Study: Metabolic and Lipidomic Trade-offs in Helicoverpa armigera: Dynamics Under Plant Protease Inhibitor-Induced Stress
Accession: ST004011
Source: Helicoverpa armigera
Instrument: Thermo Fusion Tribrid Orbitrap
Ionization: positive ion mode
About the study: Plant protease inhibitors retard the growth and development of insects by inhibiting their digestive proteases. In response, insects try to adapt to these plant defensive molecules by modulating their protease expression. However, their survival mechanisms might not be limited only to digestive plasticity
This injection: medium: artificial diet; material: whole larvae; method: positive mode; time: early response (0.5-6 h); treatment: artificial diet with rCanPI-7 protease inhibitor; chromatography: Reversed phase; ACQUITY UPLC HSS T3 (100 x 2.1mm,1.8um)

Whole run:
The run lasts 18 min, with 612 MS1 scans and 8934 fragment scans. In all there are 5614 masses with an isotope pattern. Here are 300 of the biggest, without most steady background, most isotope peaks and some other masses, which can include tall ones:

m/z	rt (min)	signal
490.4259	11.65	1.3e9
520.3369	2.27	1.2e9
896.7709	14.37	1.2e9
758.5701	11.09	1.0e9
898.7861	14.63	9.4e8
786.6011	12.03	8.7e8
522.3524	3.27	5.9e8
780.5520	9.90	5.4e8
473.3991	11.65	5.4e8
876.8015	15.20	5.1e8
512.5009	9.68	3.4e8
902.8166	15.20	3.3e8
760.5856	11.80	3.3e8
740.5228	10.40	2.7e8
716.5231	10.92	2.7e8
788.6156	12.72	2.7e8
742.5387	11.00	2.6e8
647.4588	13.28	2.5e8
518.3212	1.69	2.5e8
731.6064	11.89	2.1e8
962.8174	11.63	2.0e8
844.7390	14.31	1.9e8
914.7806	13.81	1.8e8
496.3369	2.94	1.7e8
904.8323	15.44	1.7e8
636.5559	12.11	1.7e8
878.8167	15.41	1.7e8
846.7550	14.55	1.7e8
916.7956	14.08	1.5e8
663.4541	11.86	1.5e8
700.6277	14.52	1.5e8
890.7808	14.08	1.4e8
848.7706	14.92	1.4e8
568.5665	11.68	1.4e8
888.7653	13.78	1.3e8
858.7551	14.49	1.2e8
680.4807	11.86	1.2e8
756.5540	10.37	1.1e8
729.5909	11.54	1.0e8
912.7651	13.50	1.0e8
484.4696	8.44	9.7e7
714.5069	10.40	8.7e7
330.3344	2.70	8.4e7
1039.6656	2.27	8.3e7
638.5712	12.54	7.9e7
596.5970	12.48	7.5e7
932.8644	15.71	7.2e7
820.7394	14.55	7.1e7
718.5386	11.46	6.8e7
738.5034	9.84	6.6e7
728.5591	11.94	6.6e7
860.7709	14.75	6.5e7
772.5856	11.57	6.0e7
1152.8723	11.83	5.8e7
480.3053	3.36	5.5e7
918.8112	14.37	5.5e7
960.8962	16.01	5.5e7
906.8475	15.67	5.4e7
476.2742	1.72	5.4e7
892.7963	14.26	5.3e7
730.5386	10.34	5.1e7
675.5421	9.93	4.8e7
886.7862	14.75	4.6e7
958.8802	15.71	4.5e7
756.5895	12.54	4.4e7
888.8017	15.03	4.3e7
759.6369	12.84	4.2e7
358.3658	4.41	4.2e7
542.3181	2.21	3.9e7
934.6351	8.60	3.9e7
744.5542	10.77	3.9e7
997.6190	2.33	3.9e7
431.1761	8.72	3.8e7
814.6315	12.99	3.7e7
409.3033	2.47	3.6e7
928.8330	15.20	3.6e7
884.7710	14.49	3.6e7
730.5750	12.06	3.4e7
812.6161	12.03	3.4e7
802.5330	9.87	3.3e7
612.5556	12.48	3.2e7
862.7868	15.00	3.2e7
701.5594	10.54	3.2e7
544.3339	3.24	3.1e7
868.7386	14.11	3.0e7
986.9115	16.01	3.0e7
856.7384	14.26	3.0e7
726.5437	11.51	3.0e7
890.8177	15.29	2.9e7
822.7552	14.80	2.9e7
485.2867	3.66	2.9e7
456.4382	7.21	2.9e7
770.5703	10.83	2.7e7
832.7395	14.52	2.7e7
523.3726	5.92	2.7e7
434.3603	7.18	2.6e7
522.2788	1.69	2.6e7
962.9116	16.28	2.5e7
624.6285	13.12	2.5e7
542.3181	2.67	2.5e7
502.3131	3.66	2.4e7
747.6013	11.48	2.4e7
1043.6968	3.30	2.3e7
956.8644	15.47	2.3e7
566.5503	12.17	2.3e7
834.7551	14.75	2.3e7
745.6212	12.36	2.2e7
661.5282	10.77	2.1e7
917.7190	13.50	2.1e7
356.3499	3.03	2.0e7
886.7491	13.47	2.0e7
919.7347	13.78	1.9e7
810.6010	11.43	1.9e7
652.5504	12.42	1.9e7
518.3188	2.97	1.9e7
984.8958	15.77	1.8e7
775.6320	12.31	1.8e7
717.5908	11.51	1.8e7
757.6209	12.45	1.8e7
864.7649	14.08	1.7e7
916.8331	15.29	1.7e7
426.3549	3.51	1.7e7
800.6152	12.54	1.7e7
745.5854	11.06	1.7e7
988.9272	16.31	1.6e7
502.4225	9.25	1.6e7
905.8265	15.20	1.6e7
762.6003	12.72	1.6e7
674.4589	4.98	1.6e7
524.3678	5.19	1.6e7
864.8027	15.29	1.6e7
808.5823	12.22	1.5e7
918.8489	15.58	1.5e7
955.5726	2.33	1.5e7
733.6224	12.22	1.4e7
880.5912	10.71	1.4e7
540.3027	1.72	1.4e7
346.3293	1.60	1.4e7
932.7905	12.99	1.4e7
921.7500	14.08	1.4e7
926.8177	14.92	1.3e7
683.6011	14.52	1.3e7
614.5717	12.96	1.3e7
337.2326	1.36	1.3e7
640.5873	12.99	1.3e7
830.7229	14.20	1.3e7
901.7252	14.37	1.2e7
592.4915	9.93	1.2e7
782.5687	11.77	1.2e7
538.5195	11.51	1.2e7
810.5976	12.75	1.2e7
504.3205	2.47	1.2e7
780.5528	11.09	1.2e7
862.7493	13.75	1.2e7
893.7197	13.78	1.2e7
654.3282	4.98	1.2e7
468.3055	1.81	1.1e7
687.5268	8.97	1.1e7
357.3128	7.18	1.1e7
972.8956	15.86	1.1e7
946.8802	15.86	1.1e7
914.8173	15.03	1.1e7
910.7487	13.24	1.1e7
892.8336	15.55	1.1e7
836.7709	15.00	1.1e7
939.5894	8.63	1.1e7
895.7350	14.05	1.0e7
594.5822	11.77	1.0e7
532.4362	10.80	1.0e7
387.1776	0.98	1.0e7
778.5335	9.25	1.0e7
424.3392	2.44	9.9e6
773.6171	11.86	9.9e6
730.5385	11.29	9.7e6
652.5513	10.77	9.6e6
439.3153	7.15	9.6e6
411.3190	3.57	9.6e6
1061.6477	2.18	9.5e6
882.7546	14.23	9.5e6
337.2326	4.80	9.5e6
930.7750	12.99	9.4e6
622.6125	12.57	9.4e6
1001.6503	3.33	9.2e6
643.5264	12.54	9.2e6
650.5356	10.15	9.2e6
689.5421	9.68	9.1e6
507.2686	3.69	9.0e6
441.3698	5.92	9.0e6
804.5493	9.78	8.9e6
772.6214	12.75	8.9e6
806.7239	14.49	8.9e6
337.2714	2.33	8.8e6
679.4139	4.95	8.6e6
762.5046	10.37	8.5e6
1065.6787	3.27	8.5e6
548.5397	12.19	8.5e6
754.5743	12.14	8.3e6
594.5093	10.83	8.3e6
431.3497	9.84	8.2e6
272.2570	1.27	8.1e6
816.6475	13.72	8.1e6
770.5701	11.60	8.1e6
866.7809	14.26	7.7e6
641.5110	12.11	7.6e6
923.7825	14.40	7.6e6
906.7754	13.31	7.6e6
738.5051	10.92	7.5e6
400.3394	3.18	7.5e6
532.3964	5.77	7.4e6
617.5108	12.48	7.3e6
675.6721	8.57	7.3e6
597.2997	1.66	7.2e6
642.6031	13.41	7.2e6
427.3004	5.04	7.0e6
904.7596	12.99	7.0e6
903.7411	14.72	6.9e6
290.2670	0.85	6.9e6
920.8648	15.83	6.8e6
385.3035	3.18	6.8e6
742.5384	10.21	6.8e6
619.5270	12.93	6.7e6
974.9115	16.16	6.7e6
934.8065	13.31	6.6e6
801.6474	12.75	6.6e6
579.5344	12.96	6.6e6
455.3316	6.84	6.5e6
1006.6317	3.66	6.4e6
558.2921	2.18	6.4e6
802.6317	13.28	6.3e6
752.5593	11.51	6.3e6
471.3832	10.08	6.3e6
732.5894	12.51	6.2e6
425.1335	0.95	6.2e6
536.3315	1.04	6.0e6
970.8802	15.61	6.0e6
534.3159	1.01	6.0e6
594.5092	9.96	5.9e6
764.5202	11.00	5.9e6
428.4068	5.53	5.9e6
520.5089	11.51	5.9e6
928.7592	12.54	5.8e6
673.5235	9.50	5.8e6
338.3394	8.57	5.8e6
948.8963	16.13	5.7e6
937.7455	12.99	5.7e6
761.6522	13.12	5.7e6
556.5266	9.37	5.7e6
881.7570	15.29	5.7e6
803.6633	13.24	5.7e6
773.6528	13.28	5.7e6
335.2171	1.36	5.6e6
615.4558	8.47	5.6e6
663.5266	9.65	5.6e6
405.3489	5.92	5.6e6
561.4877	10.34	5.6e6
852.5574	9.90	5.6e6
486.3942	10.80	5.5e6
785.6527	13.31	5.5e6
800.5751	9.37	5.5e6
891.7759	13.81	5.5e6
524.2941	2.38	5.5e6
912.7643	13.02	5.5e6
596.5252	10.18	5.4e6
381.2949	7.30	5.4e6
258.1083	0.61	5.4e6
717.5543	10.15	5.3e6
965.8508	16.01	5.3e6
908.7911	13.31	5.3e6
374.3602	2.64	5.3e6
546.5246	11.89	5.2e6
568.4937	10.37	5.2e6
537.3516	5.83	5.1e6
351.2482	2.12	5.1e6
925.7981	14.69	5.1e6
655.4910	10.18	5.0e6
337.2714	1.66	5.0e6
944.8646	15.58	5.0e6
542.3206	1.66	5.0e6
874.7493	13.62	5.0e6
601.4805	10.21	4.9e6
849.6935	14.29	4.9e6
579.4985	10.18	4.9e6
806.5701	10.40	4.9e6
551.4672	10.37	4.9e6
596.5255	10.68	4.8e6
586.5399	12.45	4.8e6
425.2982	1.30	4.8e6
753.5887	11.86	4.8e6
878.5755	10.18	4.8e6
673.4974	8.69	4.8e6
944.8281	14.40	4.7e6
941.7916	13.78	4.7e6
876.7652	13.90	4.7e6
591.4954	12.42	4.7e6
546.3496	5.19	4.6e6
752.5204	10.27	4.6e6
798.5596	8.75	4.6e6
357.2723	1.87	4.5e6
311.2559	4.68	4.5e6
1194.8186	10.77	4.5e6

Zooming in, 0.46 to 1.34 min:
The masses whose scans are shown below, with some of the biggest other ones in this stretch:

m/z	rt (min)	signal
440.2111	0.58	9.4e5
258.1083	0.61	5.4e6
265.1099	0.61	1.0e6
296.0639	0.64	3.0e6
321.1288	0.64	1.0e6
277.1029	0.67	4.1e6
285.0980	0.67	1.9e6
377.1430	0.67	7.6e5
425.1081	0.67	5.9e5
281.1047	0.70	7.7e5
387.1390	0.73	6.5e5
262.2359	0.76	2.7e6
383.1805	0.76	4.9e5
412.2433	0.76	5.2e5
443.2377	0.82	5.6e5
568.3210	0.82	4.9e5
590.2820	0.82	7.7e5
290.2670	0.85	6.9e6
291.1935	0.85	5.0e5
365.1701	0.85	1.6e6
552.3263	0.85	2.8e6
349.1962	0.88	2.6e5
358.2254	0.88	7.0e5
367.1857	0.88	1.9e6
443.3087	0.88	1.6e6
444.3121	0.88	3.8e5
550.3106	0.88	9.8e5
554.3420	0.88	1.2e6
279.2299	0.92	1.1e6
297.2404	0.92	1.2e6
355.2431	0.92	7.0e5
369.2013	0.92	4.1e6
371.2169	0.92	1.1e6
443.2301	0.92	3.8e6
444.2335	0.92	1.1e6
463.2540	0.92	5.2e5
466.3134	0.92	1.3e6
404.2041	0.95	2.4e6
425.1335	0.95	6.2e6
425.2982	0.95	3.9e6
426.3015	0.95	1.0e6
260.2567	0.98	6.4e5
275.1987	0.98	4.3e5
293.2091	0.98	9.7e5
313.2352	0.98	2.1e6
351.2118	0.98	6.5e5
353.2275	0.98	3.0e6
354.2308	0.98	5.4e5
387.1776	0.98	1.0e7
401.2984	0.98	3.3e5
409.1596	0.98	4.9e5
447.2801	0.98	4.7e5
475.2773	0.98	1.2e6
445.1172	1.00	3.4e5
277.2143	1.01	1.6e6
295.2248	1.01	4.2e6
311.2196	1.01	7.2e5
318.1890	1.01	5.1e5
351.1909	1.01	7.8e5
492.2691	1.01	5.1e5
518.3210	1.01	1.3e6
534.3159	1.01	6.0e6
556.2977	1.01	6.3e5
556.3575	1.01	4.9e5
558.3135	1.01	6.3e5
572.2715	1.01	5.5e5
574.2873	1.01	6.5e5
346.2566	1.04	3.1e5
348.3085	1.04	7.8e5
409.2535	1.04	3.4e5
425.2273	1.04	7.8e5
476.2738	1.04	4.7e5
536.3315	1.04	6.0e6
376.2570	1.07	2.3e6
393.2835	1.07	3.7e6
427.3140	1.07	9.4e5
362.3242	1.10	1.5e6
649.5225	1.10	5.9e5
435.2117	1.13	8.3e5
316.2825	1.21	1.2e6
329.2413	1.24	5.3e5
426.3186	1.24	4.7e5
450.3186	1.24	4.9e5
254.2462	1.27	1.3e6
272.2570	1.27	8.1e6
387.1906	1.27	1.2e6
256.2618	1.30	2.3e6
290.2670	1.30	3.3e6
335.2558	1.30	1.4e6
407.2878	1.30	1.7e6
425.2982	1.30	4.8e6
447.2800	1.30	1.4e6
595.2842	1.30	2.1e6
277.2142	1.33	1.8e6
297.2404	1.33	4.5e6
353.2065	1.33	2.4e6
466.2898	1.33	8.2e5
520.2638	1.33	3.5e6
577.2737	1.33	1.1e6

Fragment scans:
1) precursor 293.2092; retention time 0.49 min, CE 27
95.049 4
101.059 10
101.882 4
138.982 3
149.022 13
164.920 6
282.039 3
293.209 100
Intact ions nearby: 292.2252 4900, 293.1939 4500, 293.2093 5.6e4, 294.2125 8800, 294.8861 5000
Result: Ion formula probably C18H29O3+. A better scan would help confirm this.

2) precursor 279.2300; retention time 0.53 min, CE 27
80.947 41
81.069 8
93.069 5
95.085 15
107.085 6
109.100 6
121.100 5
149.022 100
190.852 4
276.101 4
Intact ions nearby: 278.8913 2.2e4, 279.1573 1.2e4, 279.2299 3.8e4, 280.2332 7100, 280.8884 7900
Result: Ion formula C18H31O2+; adduct and structure open. A better scan would help confirm this. Some main peaks are unassigned, so the spectrum may be mixed. The spectrum may be mixed.

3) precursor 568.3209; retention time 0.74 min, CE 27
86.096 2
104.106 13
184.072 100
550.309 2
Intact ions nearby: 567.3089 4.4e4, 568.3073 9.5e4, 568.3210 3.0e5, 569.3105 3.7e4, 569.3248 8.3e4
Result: A weak lead: PC 18:1;O2, C26H50NO10P, [M+H]+. Confidence 0.88.
Peaks: 104.106: C5H14NO+ | 184.072: C5H15NO4P+

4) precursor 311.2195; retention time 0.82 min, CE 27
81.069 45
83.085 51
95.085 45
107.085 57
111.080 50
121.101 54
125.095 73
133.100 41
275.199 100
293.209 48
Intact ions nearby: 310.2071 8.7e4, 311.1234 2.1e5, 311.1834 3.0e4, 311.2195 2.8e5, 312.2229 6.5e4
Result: Level 4: C18H31O4+.
Peaks: 81.069: C6H9+ | 83.085: C6H11+ | 95.085: C7H11+ | 107.085: C8H11+ | 111.080: C7H11O+ | 121.101: C9H13+ | 125.095: C8H13O+ | 133.100: C10H13+ | 275.199: C18H27O2+ (loss of 2 H2O) | 293.209: C18H29O3+ (loss of H2O)

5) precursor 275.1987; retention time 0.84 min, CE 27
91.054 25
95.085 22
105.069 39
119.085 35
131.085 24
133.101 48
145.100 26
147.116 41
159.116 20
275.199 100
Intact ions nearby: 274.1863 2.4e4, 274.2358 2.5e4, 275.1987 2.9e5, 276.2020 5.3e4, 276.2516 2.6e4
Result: Elutes with scan 4, and the two masses fit one molecule, C18H30O4, as [M+H]+ there and [M+H-2H2O]+ here. The ion is then C18H27O2+.
Peaks: 91.054: C7H7+ | 95.085: C7H11+ | 105.069: C8H9+ | 119.085: C9H11+ | 131.085: C10H11+ | 133.101: C10H13+ | 145.100: C11H13+ | 147.116: C11H15+ | 159.116: C12H15+ | 275.199: C18H27O2+ (precursor)

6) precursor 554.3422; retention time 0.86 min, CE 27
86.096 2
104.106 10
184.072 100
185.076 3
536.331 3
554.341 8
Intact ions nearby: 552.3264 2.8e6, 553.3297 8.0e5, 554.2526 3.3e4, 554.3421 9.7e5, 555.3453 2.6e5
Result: C26H53NO9P+; most likely C26H52NO9P as [M+H]+. No structure assigned. Confidence 0.97. Class: Glycerophospholipids.
Peaks: 104.106: C5H14NO+ | 184.072: C5H15NO4P+ | 554.341: C26H53NO9P+ (precursor)
Candidates for C26H52NO9P [M+H]+, with the chance of each: CC(=O)OC(COCCCCCCCCCCCCCCCC(=O)O)COP(=O)([O-])OCC[N+](C)(C)C: 0.09 | something else: 0.91

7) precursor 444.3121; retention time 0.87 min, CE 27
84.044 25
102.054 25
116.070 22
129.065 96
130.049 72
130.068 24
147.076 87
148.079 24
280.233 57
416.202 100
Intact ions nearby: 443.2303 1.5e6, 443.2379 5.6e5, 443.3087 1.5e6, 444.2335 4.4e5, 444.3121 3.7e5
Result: Fragments with one fitting formula: 130.049 C5H8NO3+, 116.070 C5H10NO2+, 102.054 C4H8NO2+, 84.044 C4H6NO+. No confident formula. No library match. The spectrum may be mixed.

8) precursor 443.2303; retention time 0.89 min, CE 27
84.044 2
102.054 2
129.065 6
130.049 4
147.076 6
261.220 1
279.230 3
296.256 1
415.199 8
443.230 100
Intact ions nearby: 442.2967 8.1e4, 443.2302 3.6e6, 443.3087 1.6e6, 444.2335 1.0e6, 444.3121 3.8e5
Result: Mass differences fit C2H4 to 415.199. Fragments with one fitting formula: 130.049 C5H8NO3+, 102.054 C4H8NO2+, 84.044 C4H6NO+. No confident formula. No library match.

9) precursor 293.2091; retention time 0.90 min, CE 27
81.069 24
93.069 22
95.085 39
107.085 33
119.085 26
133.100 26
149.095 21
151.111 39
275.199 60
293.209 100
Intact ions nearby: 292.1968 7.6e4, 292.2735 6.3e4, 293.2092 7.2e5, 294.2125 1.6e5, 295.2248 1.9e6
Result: Elutes with scan 4, and the two masses fit one molecule, C18H30O4, as [M+H]+ there and [M+H-H2O]+ here. So this ion is probably C18H29O3+.
Peaks: 81.069: C6H9+ | 93.069: C7H9+ | 95.085: C7H11+ | 107.085: C8H11+ | 119.085: C9H11+ | 133.100: C10H13+ | 149.095: C10H13O+ | 151.111: C10H15O+ | 275.199: C18H27O2+ (loss of H2O) | 293.209: C18H29O3+ (precursor)

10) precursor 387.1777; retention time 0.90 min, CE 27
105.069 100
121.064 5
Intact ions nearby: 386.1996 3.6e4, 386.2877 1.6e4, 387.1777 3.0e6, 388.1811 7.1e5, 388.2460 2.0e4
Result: [M+H]+ of C22H26O6; best candidate, uncertain: Cc1ccc(C2OC3COC(c4ccc(C)cc4)OC3C(C(O)CO)O2)cc1. Confidence 0.66.
Peaks: 105.069: C8H9+ | 121.064: C8H9O+
Candidates for C22H26O6 [M+H]+, with the chance of each: Cc1ccc(C2OC3COC(c4ccc(C)cc4)OC3C(C(O)CO)O2)cc1: 0.66 | Cc1ccccc1C1OC2COC(c3ccccc3C)OC2C(C(O)CO)O1: 0.03 | something else: 0.31

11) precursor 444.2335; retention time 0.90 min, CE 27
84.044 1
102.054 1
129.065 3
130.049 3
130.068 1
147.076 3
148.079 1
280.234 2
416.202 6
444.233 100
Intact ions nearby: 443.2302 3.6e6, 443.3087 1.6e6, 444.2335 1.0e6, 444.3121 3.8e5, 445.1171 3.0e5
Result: Mass differences fit C2H4 to 416.202. Fragments with one fitting formula: 130.049 C5H8NO3+, 102.054 C4H8NO2+, 84.044 C4H6NO+. No confident formula. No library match.

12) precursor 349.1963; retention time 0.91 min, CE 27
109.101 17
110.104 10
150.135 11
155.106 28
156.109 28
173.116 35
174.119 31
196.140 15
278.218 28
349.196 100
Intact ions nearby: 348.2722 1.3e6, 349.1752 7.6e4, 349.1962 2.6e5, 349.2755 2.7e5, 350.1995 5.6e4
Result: Fragments with one fitting formula: 109.101 C8H13+. No confident formula. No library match. The spectrum may be mixed.

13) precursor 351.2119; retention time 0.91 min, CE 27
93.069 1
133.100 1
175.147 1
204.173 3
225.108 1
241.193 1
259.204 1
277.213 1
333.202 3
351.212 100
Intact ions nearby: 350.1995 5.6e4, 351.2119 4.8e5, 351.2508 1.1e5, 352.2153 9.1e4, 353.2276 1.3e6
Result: Ion formula probably C18H32NaO5+. This ion alone may not settle the call. Confidence 0.71.
Peaks: 93.069: C7H9+ | 133.100: C10H13+ | 175.147: C13H19+ | 225.108: C10H18NaO4+ | 259.204: C18H27O+ | 277.213: C16H30NaO2+ (loss of C2H2O3) | 333.202: C18H30NaO4+ (loss of H2O) | 351.212: C18H32NaO5+ (precursor)

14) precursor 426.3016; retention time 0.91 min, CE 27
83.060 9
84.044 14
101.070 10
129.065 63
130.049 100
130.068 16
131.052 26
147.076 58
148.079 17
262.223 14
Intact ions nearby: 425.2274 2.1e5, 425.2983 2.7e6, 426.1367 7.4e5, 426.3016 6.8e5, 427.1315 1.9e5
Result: Ion formula probably C23H41N2O5+. The selected precursor is its M+1 isotope peak. Confidence 0.81. The spectrum may be mixed.

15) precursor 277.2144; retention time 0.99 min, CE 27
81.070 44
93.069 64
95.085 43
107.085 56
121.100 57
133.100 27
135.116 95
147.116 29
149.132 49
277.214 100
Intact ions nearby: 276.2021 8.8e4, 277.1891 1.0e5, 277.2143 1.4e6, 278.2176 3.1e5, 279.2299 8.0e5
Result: Ion formula C18H29O2+; adduct and structure open. Confidence 1.00.
Peaks: 81.070: C6H9+ | 93.069: C7H9+ | 95.085: C7H11+ | 107.085: C8H11+ | 121.100: C9H13+ | 133.100: C10H13+ | 135.116: C10H15+ | 147.116: C11H15+ | 149.132: C11H17+ | 277.214: C18H29O2+ (precursor)

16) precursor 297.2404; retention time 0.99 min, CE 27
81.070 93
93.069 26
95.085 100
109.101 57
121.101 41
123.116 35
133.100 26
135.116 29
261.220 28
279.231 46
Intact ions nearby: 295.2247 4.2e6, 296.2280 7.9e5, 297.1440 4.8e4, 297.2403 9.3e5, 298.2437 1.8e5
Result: Ion formula C18H33O3+; adduct and structure open. Confidence 1.00.
Peaks: 81.070: C6H9+ | 93.069: C7H9+ | 95.085: C7H11+ | 109.101: C8H13+ | 121.101: C9H13+ | 123.116: C9H15+ | 133.100: C10H13+ | 135.116: C10H15+ | 261.220: C18H29O+ (loss of 2 H2O) | 279.231: C18H31O2+ (loss of H2O)

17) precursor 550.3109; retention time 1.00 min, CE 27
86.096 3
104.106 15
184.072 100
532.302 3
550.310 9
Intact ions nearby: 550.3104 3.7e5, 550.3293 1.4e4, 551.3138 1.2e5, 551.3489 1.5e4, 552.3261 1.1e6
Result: This mass peaks at the same time as that of scan 3, and the two masses fit one molecule, C26H50NO10P, as [M+H]+ there and [M+H-H2O]+ here. That would make the ion C26H49NO9P+.
Peaks: 104.106: C5H14NO+ | 184.072: C5H15NO4P+ | 550.310: C26H49NO9P+ (precursor)

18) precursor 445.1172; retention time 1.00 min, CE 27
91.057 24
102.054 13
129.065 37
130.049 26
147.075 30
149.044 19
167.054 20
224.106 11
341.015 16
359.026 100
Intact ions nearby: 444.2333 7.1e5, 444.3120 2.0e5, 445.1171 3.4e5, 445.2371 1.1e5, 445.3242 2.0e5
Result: Reads as siloxane background ion. Confidence 0.95. The spectrum may be mixed.

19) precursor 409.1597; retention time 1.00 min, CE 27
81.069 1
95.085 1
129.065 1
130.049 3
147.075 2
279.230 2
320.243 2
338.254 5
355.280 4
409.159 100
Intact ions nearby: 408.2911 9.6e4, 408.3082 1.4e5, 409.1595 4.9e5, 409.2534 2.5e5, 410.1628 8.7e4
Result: Appears at about the same time as scan 10, and the two masses fit one molecule, C22H26O6, as [M+H]+ there and [M+Na]+ here. So this ion is probably C22H26NaO6+.

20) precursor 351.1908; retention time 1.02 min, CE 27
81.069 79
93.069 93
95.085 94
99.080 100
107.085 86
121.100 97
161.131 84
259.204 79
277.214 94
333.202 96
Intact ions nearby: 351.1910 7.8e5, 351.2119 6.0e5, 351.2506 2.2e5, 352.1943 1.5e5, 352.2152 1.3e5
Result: Fragments with one fitting formula: 107.085 C8H11+, 95.085 C7H11+, 93.069 C7H9+, 81.069 C6H9+. No confident formula. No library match. The spectrum may be mixed.

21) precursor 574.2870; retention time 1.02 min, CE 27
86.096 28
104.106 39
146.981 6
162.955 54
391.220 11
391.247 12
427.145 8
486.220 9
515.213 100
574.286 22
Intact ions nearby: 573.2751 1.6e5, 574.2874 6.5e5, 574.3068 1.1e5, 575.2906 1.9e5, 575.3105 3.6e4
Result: Mass differences fit C3H9N to 515.213. Fragments with one fitting formula: 104.106 C5H14NO+, 86.096 C5H12N+. No confident formula. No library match.

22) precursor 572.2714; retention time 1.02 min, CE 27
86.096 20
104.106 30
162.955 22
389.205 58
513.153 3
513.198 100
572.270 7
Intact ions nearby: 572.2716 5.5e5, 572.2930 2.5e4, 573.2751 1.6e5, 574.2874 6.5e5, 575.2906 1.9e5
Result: Mass differences fit C3H9N to 513.198. Fragments with one fitting formula: 104.106 C5H14NO+, 86.096 C5H12N+. No confident formula. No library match.

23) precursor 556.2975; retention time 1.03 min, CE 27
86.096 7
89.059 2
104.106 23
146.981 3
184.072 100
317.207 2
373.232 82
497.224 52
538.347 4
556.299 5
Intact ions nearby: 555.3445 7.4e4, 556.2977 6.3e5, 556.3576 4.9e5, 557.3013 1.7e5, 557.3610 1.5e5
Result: Ion formula probably C26H48NNaO8P+. Confidence 0.86. Class: Glycerophospholipids. This ion alone may not settle the call.
Peaks: 86.096: C5H12N+ | 104.106: C5H14NO+ | 497.224: C23H39NaO8P+ (loss of C3H9N) | 556.299: C26H48NNaO8P+ (precursor)

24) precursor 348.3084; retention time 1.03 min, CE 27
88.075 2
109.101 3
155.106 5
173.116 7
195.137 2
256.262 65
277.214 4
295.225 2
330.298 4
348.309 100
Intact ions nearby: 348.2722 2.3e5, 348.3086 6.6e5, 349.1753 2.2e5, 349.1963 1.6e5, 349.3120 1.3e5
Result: Ion formula probably C19H42NO4+. Confidence 0.67.
Peaks: 109.101: C8H13+ | 155.106: C9H15O2+ | 173.116: C9H17O3+ | 256.262: C16H34NO+ (loss of C3H8O3) | 330.298: C19H40NO3+ (loss of H2O) | 348.309: C19H42NO4+ (precursor)

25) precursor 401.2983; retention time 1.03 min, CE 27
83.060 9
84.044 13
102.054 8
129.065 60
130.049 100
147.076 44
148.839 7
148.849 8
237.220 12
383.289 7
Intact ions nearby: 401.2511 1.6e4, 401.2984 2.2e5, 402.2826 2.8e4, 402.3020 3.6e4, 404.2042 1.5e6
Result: C21H41N2O5+; most likely C21H40N2O5 as [M+H]+. No structure assigned. Confidence 0.90. Class: Carboxylic acids and derivatives. A better scan would help confirm this.
Peaks: 83.060: C4H7N2+ | 84.044: C4H6NO+ | 102.054: C4H8NO2+ | 129.065: C5H9N2O2+ | 130.049: C5H8NO3+ | 147.076: C5H11N2O3+ | 237.220: C16H29O+ | 383.289: C21H39N2O4+ (loss of H2O)
Candidates for C21H40N2O5 [M+H]+, with the chance of each: CCCCCCCCC(O)CCCCCCC(=O)NC(CCC(N)=O)C(=O)O (in silico): 0.07 | 3-hydroxyhexadecanoyl glutamine, CCCCCCCCCCCCCC(O)CC(=O)NC(CCC(N)=O)C(=O)O (in silico): 0.06 | NC(=O)CCC(NC(=O)CCCCCCCCCCCCCCCO)C(=O)O (in silico): 0.04 | something else: 0.83

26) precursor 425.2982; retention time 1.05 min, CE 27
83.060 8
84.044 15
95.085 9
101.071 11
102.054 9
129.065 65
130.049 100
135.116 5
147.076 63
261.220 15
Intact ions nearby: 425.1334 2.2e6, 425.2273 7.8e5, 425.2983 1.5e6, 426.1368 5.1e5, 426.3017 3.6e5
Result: C23H41N2O5+; most likely C23H40N2O5 as [M+H]+. No structure assigned. Confidence 0.90. Class: Carboxylic acids and derivatives.
Peaks: 83.060: C4H7N2+ | 84.044: C4H6NO+ | 95.085: C7H11+ | 101.071: C4H9N2O+ | 102.054: C4H8NO2+ | 129.065: C5H9N2O2+ | 130.049: C5H8NO3+ | 135.116: C10H15+ | 147.076: C5H11N2O3+ | 261.220: C18H29O+

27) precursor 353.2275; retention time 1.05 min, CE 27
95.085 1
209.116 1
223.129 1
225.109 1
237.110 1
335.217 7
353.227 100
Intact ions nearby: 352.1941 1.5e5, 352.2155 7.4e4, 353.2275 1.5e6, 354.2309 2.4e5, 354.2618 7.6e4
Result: Mass differences fit H2O to 335.217. Formula candidates: C15H33N2O7+ 0.57. Top candidate: [M+H]+ of C15H32N2O7. Assuming C15H33N2O7+: peaks explained: 335.217 C15H31N2O6+, 225.109 C7H17N2O6+, 223.129 C8H19N2O5+, 209.116 C12H17O3+, 95.085 C7H11+. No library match.

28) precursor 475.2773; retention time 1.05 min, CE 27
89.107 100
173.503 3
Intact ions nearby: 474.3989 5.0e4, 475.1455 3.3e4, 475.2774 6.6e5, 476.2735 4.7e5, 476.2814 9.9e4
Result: Ion formula probably C24H40N2NaO6+. This ion alone may not settle the call. Confidence 0.67.
Peaks: 89.107: C4H13N2+

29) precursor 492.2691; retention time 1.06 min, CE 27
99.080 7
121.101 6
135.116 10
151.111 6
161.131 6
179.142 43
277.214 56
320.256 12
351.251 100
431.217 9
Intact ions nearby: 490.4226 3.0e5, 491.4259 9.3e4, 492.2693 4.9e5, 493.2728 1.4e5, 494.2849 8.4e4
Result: A weak lead: LPE 18:3;O, C23H42NO8P, [M+H]+. Confidence 0.67.
Peaks: 99.080: C6H11O+ | 121.101: C9H13+ | 135.116: C10H15+ | 151.111: C10H15O+ | 161.131: C12H17+ | 179.142: C12H19O+ | 277.214: C18H29O2+ | 320.256: C20H34NO2+ | 351.251: C21H35O4+ | 431.217: C21H36O7P+ (loss of C2H7NO)

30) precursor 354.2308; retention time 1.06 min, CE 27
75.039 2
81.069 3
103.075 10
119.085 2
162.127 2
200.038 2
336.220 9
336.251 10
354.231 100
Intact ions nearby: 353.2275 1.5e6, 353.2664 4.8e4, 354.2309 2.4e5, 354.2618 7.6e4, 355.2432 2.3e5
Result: Mass differences fit H2O to 336.220. Fragments with one fitting formula: 162.127 C11H16N+, 119.085 C9H11+, 81.069 C6H9+. No confident formula. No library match.

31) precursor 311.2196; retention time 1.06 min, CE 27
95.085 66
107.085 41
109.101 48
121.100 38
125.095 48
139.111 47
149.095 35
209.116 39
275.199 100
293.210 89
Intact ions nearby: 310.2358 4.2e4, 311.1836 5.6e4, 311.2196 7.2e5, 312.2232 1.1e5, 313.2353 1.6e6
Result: Ion formula C18H31O4+; adduct and structure open. Confidence 1.00. Class: Fatty Acyls.
Peaks: 95.085: C7H11+ | 107.085: C8H11+ | 109.101: C8H13+ | 121.100: C9H13+ | 125.095: C8H13O+ | 139.111: C9H15O+ | 149.095: C10H13O+ | 209.116: C12H17O3+ | 275.199: C18H27O2+ (loss of 2 H2O) | 293.210: C18H29O3+ (loss of H2O)

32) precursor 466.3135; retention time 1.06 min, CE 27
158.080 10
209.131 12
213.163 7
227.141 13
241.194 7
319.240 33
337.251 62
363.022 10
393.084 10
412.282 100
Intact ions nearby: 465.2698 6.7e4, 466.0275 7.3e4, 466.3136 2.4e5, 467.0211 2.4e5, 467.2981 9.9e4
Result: Formula C26H43NO6, ion [M+H]+. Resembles glycocholic acid (CC(CCC(=O)NCC(=O)O)C1CCC2C3C(O)CC4CC(O)CCC4(C)C3CC(O)C12C) but not peak for peak; possibly an isomer. Compound class: Lipids and lipid-like molecules / Steroids and steroid derivatives.
Peaks: 158.080: C7H12NO3+ | 209.131: C16H17+ | 213.163: C16H21+ | 227.141: C16H19O+ | 241.194: C18H25+ | 319.240: C24H31+ | 337.251: C24H33O+ | 412.282: C26H38NO3+ (loss of 3 H2O)

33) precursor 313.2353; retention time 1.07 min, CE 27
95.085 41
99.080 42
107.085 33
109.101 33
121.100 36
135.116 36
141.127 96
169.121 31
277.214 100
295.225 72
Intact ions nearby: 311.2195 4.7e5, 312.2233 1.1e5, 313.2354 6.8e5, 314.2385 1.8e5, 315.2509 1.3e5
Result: Ion formula C18H33O4+; adduct and structure open. Confidence 1.00.
Peaks: 95.085: C7H11+ | 99.080: C6H11O+ | 107.085: C8H11+ | 109.101: C8H13+ | 121.100: C9H13+ | 135.116: C10H15+ | 141.127: C9H17O+ | 169.121: C10H17O2+ | 277.214: C18H29O2+ (loss of 2 H2O) | 295.225: C18H31O3+ (loss of H2O)

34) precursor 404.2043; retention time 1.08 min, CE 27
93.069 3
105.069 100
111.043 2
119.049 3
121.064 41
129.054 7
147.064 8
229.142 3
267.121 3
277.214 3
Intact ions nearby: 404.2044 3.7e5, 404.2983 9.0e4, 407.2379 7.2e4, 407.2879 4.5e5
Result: Elutes with scan 10, and the two masses fit one molecule, C22H26O6, as [M+H]+ there and [M+NH4]+ here. That would make the ion C22H30NO6+.
Peaks: 105.069: C8H9+ | 121.064: C8H9O+ | 129.054: C6H9O3+ | 147.064: C6H11O4+
Candidates for C22H26O6 [M+NH4]+, with the chance of each: Cc1ccc(C2OC3COC(c4ccc(C)cc4)OC3C(C(O)CO)O2)cc1: 0.33 | Cc1ccccc1C1OC2COC(c3ccccc3C)OC2C(C(O)CO)O1: 0.08 | Cc1ccc(C2OCC(C(O)C(O)C3COC(c4ccc(C)cc4)O3)O2)cc1: 0.08 | Cc1ccc(C2OCC(C3OC(c4ccc(C)cc4)OC3C(O)CO)O2)cc1: 0.05 | something else: 0.46

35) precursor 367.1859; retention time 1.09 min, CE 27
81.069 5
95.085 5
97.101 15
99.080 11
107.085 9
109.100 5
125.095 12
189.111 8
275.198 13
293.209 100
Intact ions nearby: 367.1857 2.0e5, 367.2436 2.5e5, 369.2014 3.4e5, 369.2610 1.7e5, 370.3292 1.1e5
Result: Fragments with one fitting formula: 109.100 C8H13+, 107.085 C8H11+, 97.101 C7H13+. No confident formula. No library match. The spectrum may be mixed.

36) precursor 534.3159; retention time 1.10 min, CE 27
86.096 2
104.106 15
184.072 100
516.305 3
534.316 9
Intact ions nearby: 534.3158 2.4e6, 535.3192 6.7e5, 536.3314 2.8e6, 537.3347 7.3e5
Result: Elutes with scan 23, and together they fit one molecule, C26H48NO8P, as [M+Na]+ there and [M+H]+ here. Likely the lipid PC 18:2 (C26H48NO8P, [M+H]+). Confidence 0.87.
Peaks: 104.106: C5H14NO+ | 184.072: C5H15NO4P+ | 534.316: C26H49NO8P+ (precursor)

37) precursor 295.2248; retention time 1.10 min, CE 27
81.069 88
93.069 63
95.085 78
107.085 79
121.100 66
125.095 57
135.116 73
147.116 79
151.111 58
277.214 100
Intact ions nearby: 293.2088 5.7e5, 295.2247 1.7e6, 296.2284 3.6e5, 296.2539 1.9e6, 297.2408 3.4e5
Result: Comes out with scan 33, and the two masses fit one molecule, C18H32O4, as [M+H]+ there and [M+H-H2O]+ here. That would make the ion C18H31O3+.
Peaks: 81.069: C6H9+ | 93.069: C7H9+ | 95.085: C7H11+ | 107.085: C8H11+ | 121.100: C9H13+ | 125.095: C8H13O+ | 135.116: C10H15+ | 147.116: C11H15+ | 151.111: C10H15O+ | 277.214: C18H29O2+ (loss of H2O)

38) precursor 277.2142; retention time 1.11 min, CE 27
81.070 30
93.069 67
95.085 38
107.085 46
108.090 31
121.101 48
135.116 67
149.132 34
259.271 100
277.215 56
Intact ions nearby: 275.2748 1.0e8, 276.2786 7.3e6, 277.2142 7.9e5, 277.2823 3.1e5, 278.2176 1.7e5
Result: Appears at about the same time as scan 33, and together they fit one molecule, C18H32O4, as [M+H]+ there and [M+H-2H2O]+ here. The ion is then C18H29O2+.
Peaks: 81.070: C6H9+ | 93.069: C7H9+ | 95.085: C7H11+ | 107.085: C8H11+ | 121.101: C9H13+ | 135.116: C10H15+ | 149.132: C11H17+ | 277.215: C18H29O2+ (precursor)

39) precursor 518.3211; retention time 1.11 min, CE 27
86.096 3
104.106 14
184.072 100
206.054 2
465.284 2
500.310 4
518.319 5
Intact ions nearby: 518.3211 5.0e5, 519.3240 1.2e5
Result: Fragments are those of a lysophosphatidylcholine. Mass fits LPC 18:3, C26H48NO7P, as [M+H]+.
Peaks: 104.106: C5H14NO+ | 184.072: C5H15NO4P+ | 500.310: C26H47NO6P+ (loss of H2O) | 518.319: C26H49NO7P+ (precursor)

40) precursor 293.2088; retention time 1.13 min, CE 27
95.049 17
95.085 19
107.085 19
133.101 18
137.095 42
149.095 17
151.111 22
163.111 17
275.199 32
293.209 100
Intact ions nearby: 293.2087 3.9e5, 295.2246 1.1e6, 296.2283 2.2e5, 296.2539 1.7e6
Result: This mass peaks at the same time as that of scan 4, and the two masses fit one molecule, C18H30O4, as [M+H]+ there and [M+H-H2O]+ here. The ion is then C18H29O3+.
Peaks: 95.049: C6H7O+ | 95.085: C7H11+ | 107.085: C8H11+ | 133.101: C10H13+ | 137.095: C9H13O+ | 149.095: C10H13O+ | 151.111: C10H15O+ | 163.111: C11H15O+ | 275.199: C18H27O2+ (loss of H2O) | 293.209: C18H29O3+ (precursor)

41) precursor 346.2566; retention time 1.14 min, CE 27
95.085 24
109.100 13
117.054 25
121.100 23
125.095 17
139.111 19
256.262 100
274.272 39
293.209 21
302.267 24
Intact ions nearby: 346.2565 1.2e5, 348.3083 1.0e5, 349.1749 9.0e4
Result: Mass differences fit CO2 to 302.267. Fragments with one fitting formula: 121.100 C9H13+, 117.054 C5H9O3+, 109.100 C8H13+, 95.085 C7H11+. Formula candidates: C18H36NO5+ 0.38. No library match.

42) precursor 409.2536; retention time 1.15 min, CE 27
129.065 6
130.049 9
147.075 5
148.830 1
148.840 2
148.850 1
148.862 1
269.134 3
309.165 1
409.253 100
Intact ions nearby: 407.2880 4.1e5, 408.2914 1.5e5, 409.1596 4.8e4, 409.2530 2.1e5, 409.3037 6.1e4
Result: Fragments with one fitting formula: 130.049 C5H8NO3+. No confident formula. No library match.

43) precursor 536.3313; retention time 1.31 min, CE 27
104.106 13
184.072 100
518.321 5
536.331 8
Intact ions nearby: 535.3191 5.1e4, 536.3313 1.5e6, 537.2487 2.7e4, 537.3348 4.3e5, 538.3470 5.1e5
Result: A weak lead: LPC 18:2;O, C26H50NO8P, [M+H]+. Confidence 0.94.
Peaks: 104.106: C5H14NO+ | 184.072: C5H15NO4P+ | 518.321: C26H49NO7P+ (loss of H2O) | 536.331: C26H51NO8P+ (precursor)

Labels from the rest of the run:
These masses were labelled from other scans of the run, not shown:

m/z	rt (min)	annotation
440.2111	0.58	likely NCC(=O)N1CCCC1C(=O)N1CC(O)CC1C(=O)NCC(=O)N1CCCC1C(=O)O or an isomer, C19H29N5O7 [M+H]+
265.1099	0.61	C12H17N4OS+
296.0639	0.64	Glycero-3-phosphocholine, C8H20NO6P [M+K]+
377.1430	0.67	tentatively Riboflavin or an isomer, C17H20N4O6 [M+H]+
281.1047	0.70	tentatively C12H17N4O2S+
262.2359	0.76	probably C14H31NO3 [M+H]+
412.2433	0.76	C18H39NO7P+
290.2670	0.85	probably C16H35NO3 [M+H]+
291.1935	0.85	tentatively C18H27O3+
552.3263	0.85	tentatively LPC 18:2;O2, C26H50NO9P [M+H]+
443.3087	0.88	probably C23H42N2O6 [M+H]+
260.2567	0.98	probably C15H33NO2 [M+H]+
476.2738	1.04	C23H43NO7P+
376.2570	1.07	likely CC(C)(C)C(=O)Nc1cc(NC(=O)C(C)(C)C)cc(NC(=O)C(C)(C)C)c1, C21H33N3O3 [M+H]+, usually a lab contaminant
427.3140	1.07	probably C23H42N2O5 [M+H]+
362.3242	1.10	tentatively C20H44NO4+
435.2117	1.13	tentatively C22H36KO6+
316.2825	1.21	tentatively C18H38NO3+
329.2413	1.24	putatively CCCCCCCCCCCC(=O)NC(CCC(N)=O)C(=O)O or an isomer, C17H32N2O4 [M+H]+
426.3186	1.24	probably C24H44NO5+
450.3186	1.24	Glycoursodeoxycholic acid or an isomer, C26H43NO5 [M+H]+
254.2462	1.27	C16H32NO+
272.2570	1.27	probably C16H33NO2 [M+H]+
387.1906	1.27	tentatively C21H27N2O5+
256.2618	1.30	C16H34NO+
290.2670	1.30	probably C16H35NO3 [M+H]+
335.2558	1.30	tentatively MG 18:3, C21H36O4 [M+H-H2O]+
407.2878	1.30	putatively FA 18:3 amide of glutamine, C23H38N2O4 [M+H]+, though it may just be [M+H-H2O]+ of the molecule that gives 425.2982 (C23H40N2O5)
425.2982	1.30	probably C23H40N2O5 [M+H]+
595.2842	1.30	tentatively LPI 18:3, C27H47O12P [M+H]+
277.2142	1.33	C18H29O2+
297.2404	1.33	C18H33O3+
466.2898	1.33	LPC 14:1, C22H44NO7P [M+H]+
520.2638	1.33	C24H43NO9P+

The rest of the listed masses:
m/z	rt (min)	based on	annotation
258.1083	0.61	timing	probably [M+H]+ of the molecule that gives 296.0639 (Glycero-3-phosphocholine)
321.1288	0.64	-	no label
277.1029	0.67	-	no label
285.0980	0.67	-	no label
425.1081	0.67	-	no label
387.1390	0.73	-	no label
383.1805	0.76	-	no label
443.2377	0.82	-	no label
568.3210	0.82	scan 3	tentatively PC 18:1;O2, C26H50NO10P [M+H]+
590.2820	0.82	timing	probably [M+K]+ of the molecule that gives 552.3263 (tentatively LPC 18:2;O2)
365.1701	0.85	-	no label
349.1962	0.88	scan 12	no label
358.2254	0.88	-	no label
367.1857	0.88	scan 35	no label
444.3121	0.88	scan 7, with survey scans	probably an isotope peak of 443.3087
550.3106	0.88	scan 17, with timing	probably [M+H-H2O]+ of the molecule that gives 568.3210 (tentatively PC 18:1;O2)
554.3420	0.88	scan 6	probably C26H52NO9P [M+H]+
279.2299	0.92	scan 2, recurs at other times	probably C18H31O2+ (the spectrum may be mixed) (perhaps background, or a peak's tail)
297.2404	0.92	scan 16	C18H33O3+
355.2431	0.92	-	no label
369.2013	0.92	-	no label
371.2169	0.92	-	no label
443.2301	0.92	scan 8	no label
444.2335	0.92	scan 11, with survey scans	probably an isotope peak of 443.2301
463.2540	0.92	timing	probably [M+K]+ of the molecule that gives 425.2982 (C23H40N2O5)
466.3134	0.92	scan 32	tentatively glycocholic acid or an isomer, C26H43NO6 [M+H]+
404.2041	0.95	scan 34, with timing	probably [M+NH4]+ of the molecule that gives 387.1776 (C22H26O6)
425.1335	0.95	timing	probably [M+K]+ of the molecule that gives 387.1776 (C22H26O6)
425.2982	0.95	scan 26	probably C23H40N2O5 [M+H]+
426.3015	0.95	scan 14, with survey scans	probably an isotope peak of 425.2982
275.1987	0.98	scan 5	C18H27O2+
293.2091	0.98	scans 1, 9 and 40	tentatively C18H29O3+
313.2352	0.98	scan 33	C18H33O4+
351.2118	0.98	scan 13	tentatively C18H32NaO5+
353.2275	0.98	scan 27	no label
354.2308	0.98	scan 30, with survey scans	probably an isotope peak of 353.2275
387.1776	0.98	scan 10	tentatively Cc1ccc(C2OC3COC(c4ccc(C)cc4)OC3C(C(O)CO)O2)cc1, C22H26O6 [M+H]+
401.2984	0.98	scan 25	probably C21H40N2O5 [M+H]+
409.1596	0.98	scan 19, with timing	probably [M+Na]+ of the molecule that gives 387.1776 (C22H26O6)
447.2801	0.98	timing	probably [M+Na]+ of the molecule that gives 425.2982 (C23H40N2O5)
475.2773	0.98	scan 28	tentatively C24H40N2NaO6+
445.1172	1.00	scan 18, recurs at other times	probably a siloxane background ion (perhaps background, or a peak's tail)
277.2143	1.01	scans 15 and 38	C18H29O2+
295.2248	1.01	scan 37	C18H31O3+
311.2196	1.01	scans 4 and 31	C18H31O4+
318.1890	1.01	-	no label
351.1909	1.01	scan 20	no label
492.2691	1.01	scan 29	tentatively LPE 18:3;O, C23H42NO8P [M+H]+
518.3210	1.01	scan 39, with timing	LPC 18:3, C26H48NO7P [M+H]+, though it may just be [M+H-H2O]+ of the molecule that gives 536.3315 (tentatively LPC 18:2;O)
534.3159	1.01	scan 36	likely PC 18:2, C26H48NO8P [M+H]+
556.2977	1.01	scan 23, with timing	probably [M+Na]+ of the molecule that gives 534.3159 (likely PC 18:2)
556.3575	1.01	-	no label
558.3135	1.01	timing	probably [M+Na]+ of the molecule that gives 536.3315 (tentatively LPC 18:2;O)
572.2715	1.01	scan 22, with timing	probably [M+K]+ of the molecule that gives 534.3159 (likely PC 18:2)
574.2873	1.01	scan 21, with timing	probably [M+K]+ of the molecule that gives 536.3315 (tentatively LPC 18:2;O)
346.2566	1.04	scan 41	no label
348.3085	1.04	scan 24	tentatively C19H42NO4+
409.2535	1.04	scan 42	no label
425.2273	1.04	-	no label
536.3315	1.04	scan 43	tentatively LPC 18:2;O, C26H50NO8P [M+H]+
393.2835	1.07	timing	probably [M+NH4]+ of the molecule that gives 376.2570 (C21H33N3O3), usually a lab contaminant
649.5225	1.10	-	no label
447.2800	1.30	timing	probably [M+Na]+ of the molecule that gives 425.2982 (C23H40N2O5)
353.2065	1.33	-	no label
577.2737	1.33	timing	probably [M+H-H2O]+ of the molecule that gives 595.2842 (tentatively LPI 18:3)

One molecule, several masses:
- At 0.64 min, 2 masses probably come from one molecule, Glycero-3-phosphocholine (C8H20NO6P): 296.0639 [M+K]+ and 258.1083 [M+H]+.
- At 0.82 min, 2 masses probably come from one molecule, tentatively PC 18:1;O2 (C26H50NO10P): 568.3210 [M+H]+ and 550.3106 [M+H-H2O]+.
- At 0.85 min, 2 masses probably come from one molecule, tentatively LPC 18:2;O2 (C26H50NO9P): 552.3263 [M+H]+ and 590.2820 [M+K]+.
- At 0.95 min, 3 masses probably come from one molecule, C23H40N2O5: 425.2982 [M+H]+, 447.2801 [M+Na]+ and 463.2540 [M+K]+.
- At 0.98 min, 4 masses probably come from one molecule, tentatively Cc1ccc(C2OC3COC(c4ccc(C)cc4)OC3C(C(O)CO)O2)cc1 (C22H26O6): 387.1776 [M+H]+, 409.1596 [M+Na]+, 404.2041 [M+NH4]+ and 425.1335 [M+K]+.
- At 1.01 min, 3 masses probably come from one molecule, likely PC 18:2 (C26H48NO8P): 534.3159 [M+H]+, 556.2977 [M+Na]+ and 572.2715 [M+K]+.
- At 1.04 min, 3 masses probably come from one molecule, tentatively LPC 18:2;O (C26H50NO8P): 536.3315 [M+H]+, 558.3135 [M+Na]+ and 574.2873 [M+K]+.
- At 1.07 min, 2 masses probably come from one molecule, likely CC(C)(C)C(=O)Nc1cc(NC(=O)C(C)(C)C)cc(NC(=O)C(C)(C)C)c1 (C21H33N3O3), usually a lab contaminant: 376.2570 [M+H]+ and 393.2835 [M+NH4]+.
- At 1.30 min, 2 masses probably come from one molecule, tentatively LPI 18:3 (C27H47O12P): 595.2842 [M+H]+ and 577.2737 [M+H-H2O]+.
- At 1.30 min, 2 masses probably come from one molecule, C23H40N2O5: 425.2982 [M+H]+ and 447.2800 [M+Na]+.